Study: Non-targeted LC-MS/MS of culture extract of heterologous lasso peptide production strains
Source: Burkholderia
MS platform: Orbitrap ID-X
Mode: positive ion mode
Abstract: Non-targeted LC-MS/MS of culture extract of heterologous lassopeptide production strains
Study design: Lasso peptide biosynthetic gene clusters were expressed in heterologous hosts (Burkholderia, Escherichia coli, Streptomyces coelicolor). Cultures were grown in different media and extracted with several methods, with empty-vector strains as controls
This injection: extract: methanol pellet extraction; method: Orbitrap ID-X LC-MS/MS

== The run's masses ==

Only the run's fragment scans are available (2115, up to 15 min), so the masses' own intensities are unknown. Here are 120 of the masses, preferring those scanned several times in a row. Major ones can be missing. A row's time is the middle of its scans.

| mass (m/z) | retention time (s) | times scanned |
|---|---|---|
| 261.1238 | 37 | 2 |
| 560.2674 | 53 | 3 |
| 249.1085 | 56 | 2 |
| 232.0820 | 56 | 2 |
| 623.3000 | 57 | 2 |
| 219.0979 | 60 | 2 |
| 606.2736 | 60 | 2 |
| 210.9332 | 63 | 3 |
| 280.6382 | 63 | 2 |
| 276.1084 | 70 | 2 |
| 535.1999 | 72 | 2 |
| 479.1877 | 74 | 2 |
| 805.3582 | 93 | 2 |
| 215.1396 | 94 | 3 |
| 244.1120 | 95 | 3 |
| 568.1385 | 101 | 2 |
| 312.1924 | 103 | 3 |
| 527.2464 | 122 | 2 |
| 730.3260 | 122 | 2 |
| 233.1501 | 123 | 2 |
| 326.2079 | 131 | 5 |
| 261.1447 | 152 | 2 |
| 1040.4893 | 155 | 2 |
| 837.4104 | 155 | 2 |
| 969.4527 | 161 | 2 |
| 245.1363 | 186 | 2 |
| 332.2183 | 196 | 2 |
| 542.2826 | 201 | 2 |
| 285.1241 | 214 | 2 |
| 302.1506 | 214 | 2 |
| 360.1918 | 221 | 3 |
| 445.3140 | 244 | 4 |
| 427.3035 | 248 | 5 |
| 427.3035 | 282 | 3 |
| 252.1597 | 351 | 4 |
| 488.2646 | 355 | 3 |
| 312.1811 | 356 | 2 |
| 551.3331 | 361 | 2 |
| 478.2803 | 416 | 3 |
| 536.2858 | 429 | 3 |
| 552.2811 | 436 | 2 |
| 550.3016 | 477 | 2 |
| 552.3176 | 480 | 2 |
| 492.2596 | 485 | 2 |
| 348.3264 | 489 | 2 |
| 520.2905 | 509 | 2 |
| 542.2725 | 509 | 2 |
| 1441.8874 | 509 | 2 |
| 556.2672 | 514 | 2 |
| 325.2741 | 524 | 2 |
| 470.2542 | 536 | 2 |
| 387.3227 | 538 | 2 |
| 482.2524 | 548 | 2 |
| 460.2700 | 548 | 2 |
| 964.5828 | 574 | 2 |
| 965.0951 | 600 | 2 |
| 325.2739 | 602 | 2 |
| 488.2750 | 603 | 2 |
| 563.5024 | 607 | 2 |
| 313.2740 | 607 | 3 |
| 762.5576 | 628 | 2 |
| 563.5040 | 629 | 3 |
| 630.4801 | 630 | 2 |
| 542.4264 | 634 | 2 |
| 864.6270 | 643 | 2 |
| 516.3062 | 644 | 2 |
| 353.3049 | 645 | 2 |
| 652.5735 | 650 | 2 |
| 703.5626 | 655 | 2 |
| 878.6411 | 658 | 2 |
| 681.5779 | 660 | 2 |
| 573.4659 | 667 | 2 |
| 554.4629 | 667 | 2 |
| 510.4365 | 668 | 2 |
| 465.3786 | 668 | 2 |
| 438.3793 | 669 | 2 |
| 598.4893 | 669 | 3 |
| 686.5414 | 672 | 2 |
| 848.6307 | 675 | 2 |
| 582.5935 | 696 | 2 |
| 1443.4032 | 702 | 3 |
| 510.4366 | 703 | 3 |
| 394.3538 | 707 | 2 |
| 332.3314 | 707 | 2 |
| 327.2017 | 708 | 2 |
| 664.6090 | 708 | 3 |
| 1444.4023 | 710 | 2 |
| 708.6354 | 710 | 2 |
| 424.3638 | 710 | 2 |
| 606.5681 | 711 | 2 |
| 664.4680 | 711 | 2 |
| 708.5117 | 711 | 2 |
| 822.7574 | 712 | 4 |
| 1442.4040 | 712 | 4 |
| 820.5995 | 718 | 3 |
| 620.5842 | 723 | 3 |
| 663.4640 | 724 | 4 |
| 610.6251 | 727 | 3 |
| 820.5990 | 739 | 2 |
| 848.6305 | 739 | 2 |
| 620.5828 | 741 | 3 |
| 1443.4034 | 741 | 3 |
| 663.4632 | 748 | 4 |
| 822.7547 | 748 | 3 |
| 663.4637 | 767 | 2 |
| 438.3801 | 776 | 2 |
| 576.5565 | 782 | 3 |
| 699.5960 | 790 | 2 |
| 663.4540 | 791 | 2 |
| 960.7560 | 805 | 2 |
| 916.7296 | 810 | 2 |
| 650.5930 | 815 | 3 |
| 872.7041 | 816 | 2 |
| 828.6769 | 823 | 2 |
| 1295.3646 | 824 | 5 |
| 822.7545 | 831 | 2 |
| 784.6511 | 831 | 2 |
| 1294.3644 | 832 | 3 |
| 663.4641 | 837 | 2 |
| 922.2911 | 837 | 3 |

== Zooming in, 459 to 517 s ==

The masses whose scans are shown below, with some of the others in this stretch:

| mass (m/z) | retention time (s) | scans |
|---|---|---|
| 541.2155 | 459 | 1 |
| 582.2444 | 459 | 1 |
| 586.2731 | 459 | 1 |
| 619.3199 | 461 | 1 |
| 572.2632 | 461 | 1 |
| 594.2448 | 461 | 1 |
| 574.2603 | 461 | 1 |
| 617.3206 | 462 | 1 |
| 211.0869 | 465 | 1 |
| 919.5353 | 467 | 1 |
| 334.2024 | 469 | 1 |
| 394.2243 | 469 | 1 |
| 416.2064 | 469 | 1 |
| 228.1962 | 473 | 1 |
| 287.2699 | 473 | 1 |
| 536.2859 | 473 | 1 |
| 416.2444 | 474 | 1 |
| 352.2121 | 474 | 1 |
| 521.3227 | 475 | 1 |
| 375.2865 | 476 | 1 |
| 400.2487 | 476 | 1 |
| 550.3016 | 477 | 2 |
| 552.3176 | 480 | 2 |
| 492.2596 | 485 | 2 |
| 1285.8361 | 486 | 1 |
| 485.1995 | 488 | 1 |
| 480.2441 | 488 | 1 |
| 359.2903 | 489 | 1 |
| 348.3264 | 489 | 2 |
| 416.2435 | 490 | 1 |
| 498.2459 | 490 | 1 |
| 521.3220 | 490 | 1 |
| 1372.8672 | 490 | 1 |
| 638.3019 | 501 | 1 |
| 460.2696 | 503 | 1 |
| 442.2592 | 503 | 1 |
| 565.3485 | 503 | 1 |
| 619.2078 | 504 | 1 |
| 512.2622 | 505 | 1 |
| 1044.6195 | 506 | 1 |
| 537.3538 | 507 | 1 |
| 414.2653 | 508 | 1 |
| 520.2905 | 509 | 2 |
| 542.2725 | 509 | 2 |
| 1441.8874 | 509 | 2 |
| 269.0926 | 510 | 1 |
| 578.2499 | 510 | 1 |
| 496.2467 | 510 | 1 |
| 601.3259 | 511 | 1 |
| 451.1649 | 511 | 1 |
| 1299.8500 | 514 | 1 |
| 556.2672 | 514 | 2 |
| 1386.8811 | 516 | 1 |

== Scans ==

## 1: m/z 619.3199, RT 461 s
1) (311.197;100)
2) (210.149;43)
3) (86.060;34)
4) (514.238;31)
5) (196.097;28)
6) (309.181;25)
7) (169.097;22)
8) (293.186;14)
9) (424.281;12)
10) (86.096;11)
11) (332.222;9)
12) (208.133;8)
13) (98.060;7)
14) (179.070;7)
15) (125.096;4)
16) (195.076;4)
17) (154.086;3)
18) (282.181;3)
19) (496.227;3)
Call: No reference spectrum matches. Candidate ion formulas, none certain: C27H47N4O12+, score 0.08. Low-mass fragments fit 169.097 C8H13N2O2+, 98.060 C5H8NO+, 86.096 C5H12N+, 86.060 C4H8NO+.

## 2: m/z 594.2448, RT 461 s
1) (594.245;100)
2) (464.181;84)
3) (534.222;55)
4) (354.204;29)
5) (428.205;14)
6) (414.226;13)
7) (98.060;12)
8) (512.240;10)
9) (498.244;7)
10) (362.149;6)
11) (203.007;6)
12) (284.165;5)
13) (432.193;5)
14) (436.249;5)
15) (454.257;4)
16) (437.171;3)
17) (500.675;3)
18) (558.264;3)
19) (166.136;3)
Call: Tentatively Thailanstatin B, CC(=O)OC(C)C=CC(=O)NC1CC(C)C(CC=C(C)C=CC2OC(CC(=O)O)CC(O)(CCl)C2O)OC1C or a related isomer (C28H42ClNO9, [M+Na]+).
Chance of each structure for C28H42ClNO9 [M+Na]+: Thailanstatin B, CC(=O)OC(C)C=CC(=O)NC1CC(C)C(CC=C(C)C=CC2OC(CC(=O)O)CC(O)(CCl)C2O)OC1C, p=0.38 | other, p=0.62
Peaks: 98.060: C5H8NO+ | 284.165: C18H22NO2+ | 362.149: C18H26ClNNaO3+ | 432.193: C24H31ClNO4+ | 436.249: C27H34NO4+ | 454.257: C25H37NNaO5+ | 464.181: C22H32ClNNaO6+ | 534.222: C26H38ClNNaO7+ (C2H4O2 lost) | 594.245: C28H42ClNNaO9+ (precursor)

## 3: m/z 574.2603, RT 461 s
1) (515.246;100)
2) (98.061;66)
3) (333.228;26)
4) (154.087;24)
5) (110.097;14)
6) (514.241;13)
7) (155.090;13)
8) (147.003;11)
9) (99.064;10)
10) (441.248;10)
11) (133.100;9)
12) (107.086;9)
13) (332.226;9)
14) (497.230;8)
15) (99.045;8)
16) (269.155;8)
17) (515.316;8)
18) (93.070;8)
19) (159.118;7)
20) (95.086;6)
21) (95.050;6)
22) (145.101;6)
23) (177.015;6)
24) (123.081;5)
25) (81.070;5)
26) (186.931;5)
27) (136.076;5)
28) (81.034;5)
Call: Tentative composition C28H43ClNO9+. The selected precursor is its M+2 isotope peak.

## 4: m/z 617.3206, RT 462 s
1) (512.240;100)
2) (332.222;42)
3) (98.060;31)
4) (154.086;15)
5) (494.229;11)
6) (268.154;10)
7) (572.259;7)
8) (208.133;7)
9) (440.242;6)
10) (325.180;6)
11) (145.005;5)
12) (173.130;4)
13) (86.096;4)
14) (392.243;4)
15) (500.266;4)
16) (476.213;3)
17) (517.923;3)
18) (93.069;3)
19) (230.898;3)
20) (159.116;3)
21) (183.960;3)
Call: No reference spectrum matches. Candidate ion formulas, none certain: C29H50N2O10P+, score 0.17; C34H46N2NaO7+, score 0.11. Low-mass fragments fit 154.086 C8H12NO2+, 98.060 C5H8NO+.

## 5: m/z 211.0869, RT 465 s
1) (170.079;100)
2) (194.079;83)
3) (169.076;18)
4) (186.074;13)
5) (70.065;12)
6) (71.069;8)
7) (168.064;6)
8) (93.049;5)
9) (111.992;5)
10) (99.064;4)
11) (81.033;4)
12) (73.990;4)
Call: The ion is C13H11N2O+. Much of the strong signal is not assigned to this ion.

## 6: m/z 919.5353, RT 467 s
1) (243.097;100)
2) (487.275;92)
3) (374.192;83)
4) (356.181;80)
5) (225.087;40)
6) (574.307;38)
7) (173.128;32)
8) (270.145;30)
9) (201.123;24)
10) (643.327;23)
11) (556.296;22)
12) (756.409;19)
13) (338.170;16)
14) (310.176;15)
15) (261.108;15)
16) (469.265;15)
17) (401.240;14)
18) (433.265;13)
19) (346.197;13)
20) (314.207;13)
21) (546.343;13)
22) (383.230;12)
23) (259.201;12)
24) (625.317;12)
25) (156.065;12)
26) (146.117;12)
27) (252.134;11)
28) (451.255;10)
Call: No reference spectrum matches. No formula scored well. Low-mass fragments fit 173.128 C8H17N2O2+, 156.065 C7H10NO3+, 146.117 C7H16NO2+.

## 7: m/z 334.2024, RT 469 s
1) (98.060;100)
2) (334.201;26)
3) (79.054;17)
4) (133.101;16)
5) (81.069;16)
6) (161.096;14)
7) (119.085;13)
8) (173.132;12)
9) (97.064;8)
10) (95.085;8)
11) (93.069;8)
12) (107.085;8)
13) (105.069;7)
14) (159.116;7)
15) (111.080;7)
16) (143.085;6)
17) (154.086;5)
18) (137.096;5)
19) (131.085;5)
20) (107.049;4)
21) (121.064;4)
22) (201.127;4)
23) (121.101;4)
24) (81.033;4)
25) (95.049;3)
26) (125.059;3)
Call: C19H28NO4+; most likely C19H27NO4 as [M+H]+. No structure assigned.
Peaks: 79.054: C6H7+ | 81.069: C6H9+ | 93.069: C7H9+ | 95.085: C7H11+ | 97.064: C6H9O+ | 98.060: C5H8NO+ | 105.069: C8H9+ | 107.049: C7H7O+ | 107.085: C8H11+ | 111.080: C7H11O+ | 119.085: C9H11+ | 121.064: C8H9O+ | 131.085: C10H11+ | 133.101: C10H13+ | 137.096: C9H13O+ | 143.085: C11H11+ | 154.086: C8H12NO2+ | 159.116: C12H15+ | 161.096: C11H13O+ | 173.132: C13H17+ | 334.201: C19H28NO4+ (precursor)

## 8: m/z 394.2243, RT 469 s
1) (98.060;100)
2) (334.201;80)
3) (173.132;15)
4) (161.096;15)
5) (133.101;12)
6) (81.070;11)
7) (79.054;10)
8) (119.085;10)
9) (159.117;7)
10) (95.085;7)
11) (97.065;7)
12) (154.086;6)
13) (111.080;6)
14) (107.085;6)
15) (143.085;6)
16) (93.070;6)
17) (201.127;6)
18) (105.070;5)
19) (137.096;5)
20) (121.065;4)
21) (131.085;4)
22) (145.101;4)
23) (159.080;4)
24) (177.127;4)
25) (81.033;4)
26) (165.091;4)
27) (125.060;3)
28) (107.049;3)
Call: [M+H]+ of C21H31NO6, probably Spliceostatin G, CC(=O)OC(C)C=CC(=O)NC1CC(C)C(CC=C(C)C=CC(=O)O)OC1C.
Chance of each structure for C21H31NO6 [M+H]+: Spliceostatin G, CC(=O)OC(C)C=CC(=O)NC1CC(C)C(CC=C(C)C=CC(=O)O)OC1C, p=0.72 | other, p=0.28
Peaks: 79.054: C6H7+ | 81.070: C6H9+ | 93.070: C7H9+ | 95.085: C7H11+ | 97.065: C6H9O+ | 98.060: C5H8NO+ | 105.070: C8H9+ | 107.085: C8H11+ | 111.080: C7H11O+ | 119.085: C9H11+ | 121.065: C8H9O+ | 131.085: C10H11+ | 133.101: C10H13+ | 137.096: C9H13O+ | 143.085: C11H11+ | 154.086: C8H12NO2+ | 159.117: C12H15+ | 161.096: C11H13O+ | 173.132: C13H17+ | 201.127: C14H17O+ | 334.201: C19H28NO4+ from *C(C)C=CC(=O)NC1CC(C)C(CC=C(C)C=CC(=O)O)OC1C

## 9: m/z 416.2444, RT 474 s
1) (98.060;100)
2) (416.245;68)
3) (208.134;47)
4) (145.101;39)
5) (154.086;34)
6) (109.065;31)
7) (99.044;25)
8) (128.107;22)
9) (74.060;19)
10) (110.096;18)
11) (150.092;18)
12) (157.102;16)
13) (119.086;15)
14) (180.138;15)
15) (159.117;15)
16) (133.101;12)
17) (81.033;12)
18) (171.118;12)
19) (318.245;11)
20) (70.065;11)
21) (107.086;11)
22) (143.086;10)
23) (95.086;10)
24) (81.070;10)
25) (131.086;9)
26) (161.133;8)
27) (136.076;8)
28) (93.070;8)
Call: Tentative composition C24H34NO5+.
Peaks: 70.065: C4H8N+ | 74.060: C3H8NO+ | 81.033: C5H5O+ | 81.070: C6H9+ | 93.070: C7H9+ | 95.086: C7H11+ | 98.060: C5H8NO+ | 99.044: C5H7O2+ | 107.086: C8H11+ | 109.065: C7H9O+ | 110.096: C7H12N+ | 119.086: C9H11+ | 128.107: C7H14NO+ | 131.086: C10H11+ | 133.101: C10H13+ | 136.076: C8H10NO+ | 143.086: C11H11+ | 145.101: C11H13+ | 150.092: C9H12NO+ | 154.086: C8H12NO2+ | 157.102: C12H13+ | 159.117: C12H15+ | 161.133: C12H17+ | 180.138: C11H18NO+ | 208.134: C12H18NO2+ | 416.245: C24H34NO5+ (precursor)

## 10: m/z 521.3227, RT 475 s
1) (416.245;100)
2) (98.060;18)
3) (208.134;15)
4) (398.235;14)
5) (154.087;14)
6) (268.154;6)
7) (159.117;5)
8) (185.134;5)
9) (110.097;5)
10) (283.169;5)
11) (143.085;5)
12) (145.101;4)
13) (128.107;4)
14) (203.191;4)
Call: Tentative composition C28H45N2O7+.
Peaks: 98.060: C5H8NO+ | 110.097: C7H12N+ | 128.107: C7H14NO+ | 143.085: C11H11+ | 145.101: C11H13+ | 154.087: C8H12NO2+ | 159.117: C12H15+ | 208.134: C12H18NO2+ | 268.154: C14H22NO4+ | 283.169: C19H23O2+ | 416.245: C27H32N2O2+•

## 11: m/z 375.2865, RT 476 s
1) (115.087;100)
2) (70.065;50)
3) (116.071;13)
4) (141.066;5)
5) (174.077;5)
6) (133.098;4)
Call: Tentative composition C19H39N2O5+.
Peaks: 70.065: C4H8N+ | 115.087: C5H11N2O+ | 116.071: C5H10NO2+ | 133.098: C5H13N2O2+ | 141.066: C6H9N2O2+ | 174.077: C7H12NO4+

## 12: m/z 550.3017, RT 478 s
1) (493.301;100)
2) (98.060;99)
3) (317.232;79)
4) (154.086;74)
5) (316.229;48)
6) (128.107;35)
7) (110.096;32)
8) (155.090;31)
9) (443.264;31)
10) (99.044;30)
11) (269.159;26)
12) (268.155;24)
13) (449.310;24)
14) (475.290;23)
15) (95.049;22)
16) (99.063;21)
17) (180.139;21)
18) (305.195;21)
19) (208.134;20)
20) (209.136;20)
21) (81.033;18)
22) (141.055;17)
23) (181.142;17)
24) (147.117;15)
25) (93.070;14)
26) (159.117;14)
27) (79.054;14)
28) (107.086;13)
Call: C29H44NO9+; most likely C29H43NO9 as [M+H]+. No structure assigned.
Chance of each structure for C29H43NO9 [M+H]+: COC1CC2(CO2)C(OC(C)=O)C(C=CC(C)=CCC2OC(C)C(NC(=O)C=CC(C)OC(C)=O)CC2C)O1, p=0.21 | COC(=O)CC1CC2(CO2)C(O)C(C=CC(C)=CCC2OC(C)C(NC(=O)C=CC(C)OC(C)=O)CC2C)O1, p=0.15 | COC1C(C=CC(C)=CCC2OC(C)C(NC(=O)C=CC(C)OC(C)=O)CC2C)OC(OC(C)=O)CC12CO2, p=0.05 | other, p=0.59
Peaks: 79.054: C6H7+ | 81.033: C5H5O+ | 93.070: C7H9+ | 95.049: C6H7O+ | 98.060: C5H8NO+ | 99.044: C5H7O2+ | 107.086: C8H11+ | 110.096: C7H12N+ | 128.107: C7H14NO+ | 141.055: C7H9O3+ | 147.117: C11H15+ | 154.086: C8H12NO2+ | 159.117: C12H15+ | 180.139: C11H18NO+ | 208.134: C12H18NO2+ | 268.155: C14H22NO4+ | 269.159: C11H25O7+ | 305.195: C15H29O6+ | 317.232: C17H33O5+ | 443.264: C23H39O8+

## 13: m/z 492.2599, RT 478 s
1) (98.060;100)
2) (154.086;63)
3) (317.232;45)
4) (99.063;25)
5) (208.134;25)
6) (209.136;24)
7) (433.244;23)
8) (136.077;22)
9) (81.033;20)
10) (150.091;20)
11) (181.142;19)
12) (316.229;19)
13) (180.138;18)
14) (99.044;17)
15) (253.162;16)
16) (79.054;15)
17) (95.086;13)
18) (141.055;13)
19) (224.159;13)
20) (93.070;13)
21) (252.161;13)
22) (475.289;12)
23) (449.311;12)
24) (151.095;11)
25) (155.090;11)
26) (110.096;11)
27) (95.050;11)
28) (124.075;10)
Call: Tentative composition C26H38NO8+. Possibly formed in the source.
Peaks: 79.054: C6H7+ | 81.033: C5H5O+ | 93.070: C7H9+ | 95.050: C6H7O+ | 95.086: C7H11+ | 98.060: C5H8NO+ | 99.044: C5H7O2+ | 110.096: C7H12N+ | 124.075: C7H10NO+ | 136.077: C8H10NO+ | 141.055: C7H9O3+ | 150.091: C9H12NO+ | 154.086: C8H12NO2+ | 180.138: C11H18NO+ | 317.232: C17H33O5+ | 433.244: C24H35NO6+•

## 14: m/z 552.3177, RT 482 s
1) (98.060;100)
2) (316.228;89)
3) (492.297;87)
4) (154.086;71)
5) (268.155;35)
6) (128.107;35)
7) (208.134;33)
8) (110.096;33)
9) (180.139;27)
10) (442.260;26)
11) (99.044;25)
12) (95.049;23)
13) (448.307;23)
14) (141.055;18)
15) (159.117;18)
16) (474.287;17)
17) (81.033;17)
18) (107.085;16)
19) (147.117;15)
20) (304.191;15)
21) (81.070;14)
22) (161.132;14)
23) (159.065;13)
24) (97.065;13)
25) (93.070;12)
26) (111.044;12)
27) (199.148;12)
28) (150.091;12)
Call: Tentatively COC(=O)CC1CC(C)(O)C(O)C(C=CC(C)=CCC2OC(C)C(NC(=O)C=CC(C)OC(C)=O)CC2C)O1 or a related isomer (C29H45NO9, [M+H]+).
Peaks: 81.033: C5H5O+ | 81.070: C6H9+ | 93.070: C7H9+ | 95.049: C6H7O+ | 97.065: C6H9O+ | 98.060: C5H8NO+ | 99.044: C5H7O2+ | 107.085: C8H11+ | 110.096: C7H12N+ | 111.044: C6H7O2+ | 128.107: C7H14NO+ | 141.055: C7H9O3+ | 147.117: C11H15+ | 150.091: C9H12NO+ | 154.086: C8H12NO2+ | 159.065: C7H11O4+ | 159.117: C12H15+ | 161.132: C12H17+ | 180.139: C11H18NO+ | 199.148: C15H19+ | 208.134: C12H18NO2+ | 268.155: C14H22NO4+ | 304.191: C18H26NO3+ | 316.228: C20H30NO2+ | 442.260: C26H36NO5+ | 448.307: C26H42NO5+ | 474.287: C27H40NO6+ (C2H6O3 lost) | 492.297: C27H42NO7+ (C2H4O2 lost)

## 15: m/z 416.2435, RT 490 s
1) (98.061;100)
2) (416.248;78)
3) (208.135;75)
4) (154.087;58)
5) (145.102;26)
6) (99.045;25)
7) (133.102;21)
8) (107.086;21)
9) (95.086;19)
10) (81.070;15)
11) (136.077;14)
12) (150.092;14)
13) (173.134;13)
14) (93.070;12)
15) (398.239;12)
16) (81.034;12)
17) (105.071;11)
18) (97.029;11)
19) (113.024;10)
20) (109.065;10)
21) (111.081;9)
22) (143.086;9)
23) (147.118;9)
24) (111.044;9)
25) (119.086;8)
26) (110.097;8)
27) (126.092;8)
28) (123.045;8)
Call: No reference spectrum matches. No formula scored well. Low-mass fragments fit 111.081 C7H11O+, 111.044 C6H7O2+, 109.065 C7H9O+, 99.045 C5H7O2+, 98.061 C5H8NO+, 95.086 C7H11+, 93.070 C7H9+, 81.070 C6H9+, 81.034 C5H5O+.

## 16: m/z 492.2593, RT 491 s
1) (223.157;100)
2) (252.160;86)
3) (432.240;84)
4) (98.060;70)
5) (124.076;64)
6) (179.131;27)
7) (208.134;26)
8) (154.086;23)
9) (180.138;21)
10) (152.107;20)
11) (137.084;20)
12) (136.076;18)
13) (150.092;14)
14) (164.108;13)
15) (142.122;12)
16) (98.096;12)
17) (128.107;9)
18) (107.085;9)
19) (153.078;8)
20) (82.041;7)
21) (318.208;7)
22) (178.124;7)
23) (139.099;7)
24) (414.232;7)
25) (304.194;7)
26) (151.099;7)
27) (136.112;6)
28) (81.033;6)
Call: Tentative composition C26H38NO8+.
Peaks: 81.033: C5H5O+ | 98.060: C5H8NO+ | 98.096: C6H12N+ | 107.085: C8H11+ | 124.076: C7H10NO+ | 128.107: C7H14NO+ | 136.076: C8H10NO+ | 136.112: C9H14N+ | 137.084: C8H11NO+• | 142.122: C8H16NO+ | 150.092: C9H12NO+ | 152.107: C9H14NO+ | 154.086: C8H12NO2+ | 164.108: C10H14NO+ | 179.131: C11H17NO+• | 180.138: C11H18NO+ | 208.134: C12H18NO2+ | 223.157: C13H21NO2+• | 252.160: C14H22NO3+

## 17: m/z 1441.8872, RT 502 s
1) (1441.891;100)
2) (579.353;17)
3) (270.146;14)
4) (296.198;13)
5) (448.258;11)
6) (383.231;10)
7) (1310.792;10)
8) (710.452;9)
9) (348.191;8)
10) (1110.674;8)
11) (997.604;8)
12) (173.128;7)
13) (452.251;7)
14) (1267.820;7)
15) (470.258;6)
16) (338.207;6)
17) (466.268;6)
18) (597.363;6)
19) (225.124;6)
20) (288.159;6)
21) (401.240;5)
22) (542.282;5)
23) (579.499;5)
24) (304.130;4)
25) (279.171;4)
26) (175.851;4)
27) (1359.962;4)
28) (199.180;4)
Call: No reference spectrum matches. No formula scored well. Low-mass fragments fit 173.128 C8H17N2O2+.

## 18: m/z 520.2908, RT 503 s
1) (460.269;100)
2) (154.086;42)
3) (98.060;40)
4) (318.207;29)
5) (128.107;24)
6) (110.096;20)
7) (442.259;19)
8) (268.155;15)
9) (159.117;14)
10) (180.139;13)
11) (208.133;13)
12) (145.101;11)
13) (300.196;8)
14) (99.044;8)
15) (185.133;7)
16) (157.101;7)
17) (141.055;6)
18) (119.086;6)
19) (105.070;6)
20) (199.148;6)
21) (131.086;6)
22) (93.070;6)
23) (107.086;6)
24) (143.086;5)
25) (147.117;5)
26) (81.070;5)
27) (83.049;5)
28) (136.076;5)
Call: C28H42NO8+; most likely C28H41NO8 as [M+H]+. No structure assigned.
Chance of each structure: Thailanstatin D, CC(=O)OC(C)C=CC(=O)NC1CC(C)C(CC=C(C)C=CC2CC3(CO3)CC(CC(=O)O)O2)OC1C as [M+H]+, p=0.20 | CC(=O)OC(C)C=CC(=O)NC1CC(C)C(CC=C(C)C=CC2OC(CC(=O)O)CC(CO)C2O)OC1C as [M+H-H2O]+, p=0.04 | CC(=O)OC(C)C=CC(=O)NC1CC(C)C(CC=C(C)C=CC2OC(CC=O)CC3(CO3)C2O)OC1C as [M+H]+, p=0.04 | other, p=0.72
Peaks: 81.070: C6H9+ | 83.049: C5H7O+ | 93.070: C7H9+ | 98.060: C5H8NO+ | 99.044: C5H7O2+ | 105.070: C8H9+ | 107.086: C8H11+ | 110.096: C7H12N+ | 119.086: C9H11+ | 128.107: C7H14NO+ | 131.086: C10H11+ | 136.076: C8H10NO+ | 141.055: C7H9O3+ | 143.086: C11H11+ | 145.101: C11H13+ | 147.117: C11H15+ | 154.086: C8H12NO2+ | 157.101: C12H13+ | 159.117: C12H15+ | 180.139: C11H18NO+ | 185.133: C14H17+ | 199.148: C15H19+ | 208.133: C12H18NO2+ | 268.155: C14H22NO4+ | 300.196: C19H26NO2+ | 318.207: C19H28NO3+ | 442.259: C26H36NO5+ (C2H6O3 lost) | 460.269: C26H38NO6+ (C2H4O2 lost)

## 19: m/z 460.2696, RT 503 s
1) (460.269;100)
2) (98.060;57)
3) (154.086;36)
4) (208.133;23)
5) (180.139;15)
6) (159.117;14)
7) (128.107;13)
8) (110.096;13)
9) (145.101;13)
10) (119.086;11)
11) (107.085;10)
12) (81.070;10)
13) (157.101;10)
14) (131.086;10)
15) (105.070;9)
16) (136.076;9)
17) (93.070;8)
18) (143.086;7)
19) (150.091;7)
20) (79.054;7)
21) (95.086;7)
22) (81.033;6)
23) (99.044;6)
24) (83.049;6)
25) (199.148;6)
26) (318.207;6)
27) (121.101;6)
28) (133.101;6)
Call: The ion is C26H38NO6+.
Peaks: 79.054: C6H7+ | 81.033: C5H5O+ | 81.070: C6H9+ | 83.049: C5H7O+ | 93.070: C7H9+ | 95.086: C7H11+ | 98.060: C5H8NO+ | 99.044: C5H7O2+ | 105.070: C8H9+ | 107.085: C8H11+ | 110.096: C7H12N+ | 119.086: C9H11+ | 121.101: C9H13+ | 128.107: C7H14NO+ | 131.086: C10H11+ | 133.101: C10H13+ | 136.076: C8H10NO+ | 143.086: C11H11+ | 145.101: C11H13+ | 150.091: C9H12NO+ | 154.086: C8H12NO2+ | 157.101: C12H13+ | 159.117: C12H15+ | 180.139: C11H18NO+ | 199.148: C15H19+ | 208.133: C12H18NO2+ | 318.207: C19H28NO3+ | 460.269: C26H38NO6+ (precursor)

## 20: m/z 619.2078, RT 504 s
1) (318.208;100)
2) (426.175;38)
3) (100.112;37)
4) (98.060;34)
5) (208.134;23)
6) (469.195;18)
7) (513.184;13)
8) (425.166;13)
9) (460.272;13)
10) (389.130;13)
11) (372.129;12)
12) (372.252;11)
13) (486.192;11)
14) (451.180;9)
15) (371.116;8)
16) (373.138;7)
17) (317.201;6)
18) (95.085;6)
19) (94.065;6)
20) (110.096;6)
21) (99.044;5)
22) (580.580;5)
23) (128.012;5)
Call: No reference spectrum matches. No formula scored well. Low-mass fragments fit 110.096 C7H12N+, 100.112 C6H14N+, 99.044 C5H7O2+, 98.060 C5H8NO+, 95.085 C7H11+, 94.065 C6H8N+.

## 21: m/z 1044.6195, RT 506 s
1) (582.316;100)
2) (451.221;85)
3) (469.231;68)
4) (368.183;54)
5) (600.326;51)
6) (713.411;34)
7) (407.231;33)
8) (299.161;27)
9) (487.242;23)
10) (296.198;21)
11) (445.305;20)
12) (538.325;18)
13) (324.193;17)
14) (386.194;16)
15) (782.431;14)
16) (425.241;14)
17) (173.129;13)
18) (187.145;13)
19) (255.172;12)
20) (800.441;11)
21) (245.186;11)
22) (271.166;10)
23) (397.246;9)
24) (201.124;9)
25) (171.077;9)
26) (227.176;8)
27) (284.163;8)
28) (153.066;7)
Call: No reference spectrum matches. No formula scored well. Low-mass fragments fit 173.129 C8H17N2O2+, 153.066 C7H9N2O2+.

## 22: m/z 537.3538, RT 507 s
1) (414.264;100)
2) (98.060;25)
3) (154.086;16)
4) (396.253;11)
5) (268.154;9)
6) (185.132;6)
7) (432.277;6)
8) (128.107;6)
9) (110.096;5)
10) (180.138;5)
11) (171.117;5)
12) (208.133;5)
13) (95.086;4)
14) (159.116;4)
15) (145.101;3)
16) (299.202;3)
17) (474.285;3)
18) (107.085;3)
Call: Tentative composition C29H49N2O7+.

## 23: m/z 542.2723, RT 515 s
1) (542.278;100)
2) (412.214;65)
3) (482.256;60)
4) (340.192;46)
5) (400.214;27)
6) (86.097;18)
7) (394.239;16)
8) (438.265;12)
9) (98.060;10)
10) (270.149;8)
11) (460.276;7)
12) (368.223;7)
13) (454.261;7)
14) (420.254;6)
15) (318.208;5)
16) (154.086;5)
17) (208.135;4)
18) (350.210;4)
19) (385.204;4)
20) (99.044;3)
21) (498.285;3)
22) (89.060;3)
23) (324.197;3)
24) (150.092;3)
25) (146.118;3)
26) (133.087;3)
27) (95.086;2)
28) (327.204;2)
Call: This mass peaks at the same time as that of scan 18, and the two masses fit one molecule, C28H41NO8, as [M+H]+ there and [M+Na]+ here. Going by this scan only: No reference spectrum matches. No formula scored well. Low-mass fragments fit 154.086 C8H12NO2+, 99.044 C5H7O2+, 98.060 C5H8NO+, 86.097 C5H12N+. Possible markers: 86.097 (leucine or isoleucine immonium).

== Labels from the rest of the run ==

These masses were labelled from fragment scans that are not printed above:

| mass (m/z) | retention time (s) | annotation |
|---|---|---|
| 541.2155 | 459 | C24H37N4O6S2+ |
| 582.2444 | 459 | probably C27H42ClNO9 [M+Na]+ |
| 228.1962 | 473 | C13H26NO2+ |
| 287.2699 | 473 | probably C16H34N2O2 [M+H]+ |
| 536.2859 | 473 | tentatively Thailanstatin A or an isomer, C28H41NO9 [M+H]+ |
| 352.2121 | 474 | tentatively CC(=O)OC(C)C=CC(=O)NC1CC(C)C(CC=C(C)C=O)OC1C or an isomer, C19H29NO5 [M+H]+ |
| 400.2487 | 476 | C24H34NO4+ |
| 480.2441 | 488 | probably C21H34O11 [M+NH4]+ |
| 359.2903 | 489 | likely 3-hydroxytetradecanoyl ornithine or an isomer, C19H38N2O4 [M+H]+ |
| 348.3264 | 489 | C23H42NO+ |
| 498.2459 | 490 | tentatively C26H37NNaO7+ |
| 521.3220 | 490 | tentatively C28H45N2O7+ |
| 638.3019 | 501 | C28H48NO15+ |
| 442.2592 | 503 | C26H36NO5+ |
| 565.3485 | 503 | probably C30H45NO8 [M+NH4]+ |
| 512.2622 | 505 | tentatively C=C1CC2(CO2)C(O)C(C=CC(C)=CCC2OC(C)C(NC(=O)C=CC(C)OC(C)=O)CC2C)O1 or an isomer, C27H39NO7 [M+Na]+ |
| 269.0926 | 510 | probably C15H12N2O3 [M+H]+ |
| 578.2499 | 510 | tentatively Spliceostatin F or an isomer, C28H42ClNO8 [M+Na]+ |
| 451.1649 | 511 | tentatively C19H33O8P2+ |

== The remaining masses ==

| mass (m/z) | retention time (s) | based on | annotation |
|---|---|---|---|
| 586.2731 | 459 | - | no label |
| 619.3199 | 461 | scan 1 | no label |
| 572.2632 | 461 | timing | probably [M+H]+ of the molecule that gives 594.2448 (tentatively Thailanstatin B or an isomer) |
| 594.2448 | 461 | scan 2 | tentatively Thailanstatin B or an isomer, C28H42ClNO9 [M+Na]+ |
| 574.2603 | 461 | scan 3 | perhaps an isotope peak of C28H43ClNO9+ |
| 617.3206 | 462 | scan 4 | no label |
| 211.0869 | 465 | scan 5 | probably C13H11N2O+ (the spectrum may be mixed) |
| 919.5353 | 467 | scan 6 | no label |
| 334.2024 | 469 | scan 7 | probably C19H27NO4 [M+H]+ |
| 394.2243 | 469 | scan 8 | likely Spliceostatin G, C21H31NO6 [M+H]+ |
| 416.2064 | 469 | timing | probably [M+Na]+ of the molecule that gives 394.2243 (likely Spliceostatin G) |
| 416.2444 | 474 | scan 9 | tentatively C24H34NO5+ |
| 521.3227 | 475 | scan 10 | tentatively C28H45N2O7+ |
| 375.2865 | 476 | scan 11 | tentatively C19H39N2O5+ |
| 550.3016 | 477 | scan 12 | probably C29H43NO9 [M+H]+ |
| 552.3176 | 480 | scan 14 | tentatively COC(=O)CC1CC(C)(O)C(O)C(C=CC(C)=CCC2OC(C)C(NC(=O)C=CC(C)OC(C)=O)CC2C)O1 or an isomer, C29H45NO9 [M+H]+ |
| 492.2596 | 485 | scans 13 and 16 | tentatively C26H38NO8+ |
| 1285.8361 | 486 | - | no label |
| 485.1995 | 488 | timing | probably [M+Na]+ of the molecule that gives 480.2441 (C21H34O11) |
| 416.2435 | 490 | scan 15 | no label |
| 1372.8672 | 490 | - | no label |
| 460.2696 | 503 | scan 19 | C26H38NO6+ |
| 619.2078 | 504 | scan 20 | no label |
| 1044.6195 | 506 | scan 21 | no label |
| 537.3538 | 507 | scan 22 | tentatively C29H49N2O7+ |
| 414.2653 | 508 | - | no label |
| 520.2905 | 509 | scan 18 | probably C28H41NO8 [M+H]+ |
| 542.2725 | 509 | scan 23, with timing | probably [M+Na]+ of the molecule that gives 520.2905 (C28H41NO8) |
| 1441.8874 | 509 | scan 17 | no label |
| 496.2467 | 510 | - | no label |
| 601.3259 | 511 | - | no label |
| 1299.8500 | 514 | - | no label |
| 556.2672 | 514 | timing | probably [M+H]+ of the molecule that gives 578.2499 (tentatively Spliceostatin F or an isomer) |
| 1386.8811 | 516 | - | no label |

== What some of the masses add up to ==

- At 461 s, 2 masses probably come from one molecule, tentatively Thailanstatin B or an isomer (C28H42ClNO9): 594.2448 [M+Na]+ and 572.2632 [M+H]+.
- At 469 s, 2 masses probably come from one molecule, likely Spliceostatin G (C21H31NO6): 394.2243 [M+H]+ and 416.2064 [M+Na]+.
- At 488 s, 2 masses probably come from one molecule, C21H34O11: 480.2441 [M+NH4]+ and 485.1995 [M+Na]+.
- At 509 s, 2 masses probably come from one molecule, C28H41NO8: 520.2905 [M+H]+ and 542.2725 [M+Na]+.
- At 510 s, 2 masses probably come from one molecule, tentatively Spliceostatin F or an isomer (C28H42ClNO8): 578.2499 [M+Na]+ and 556.2672 [M+H]+.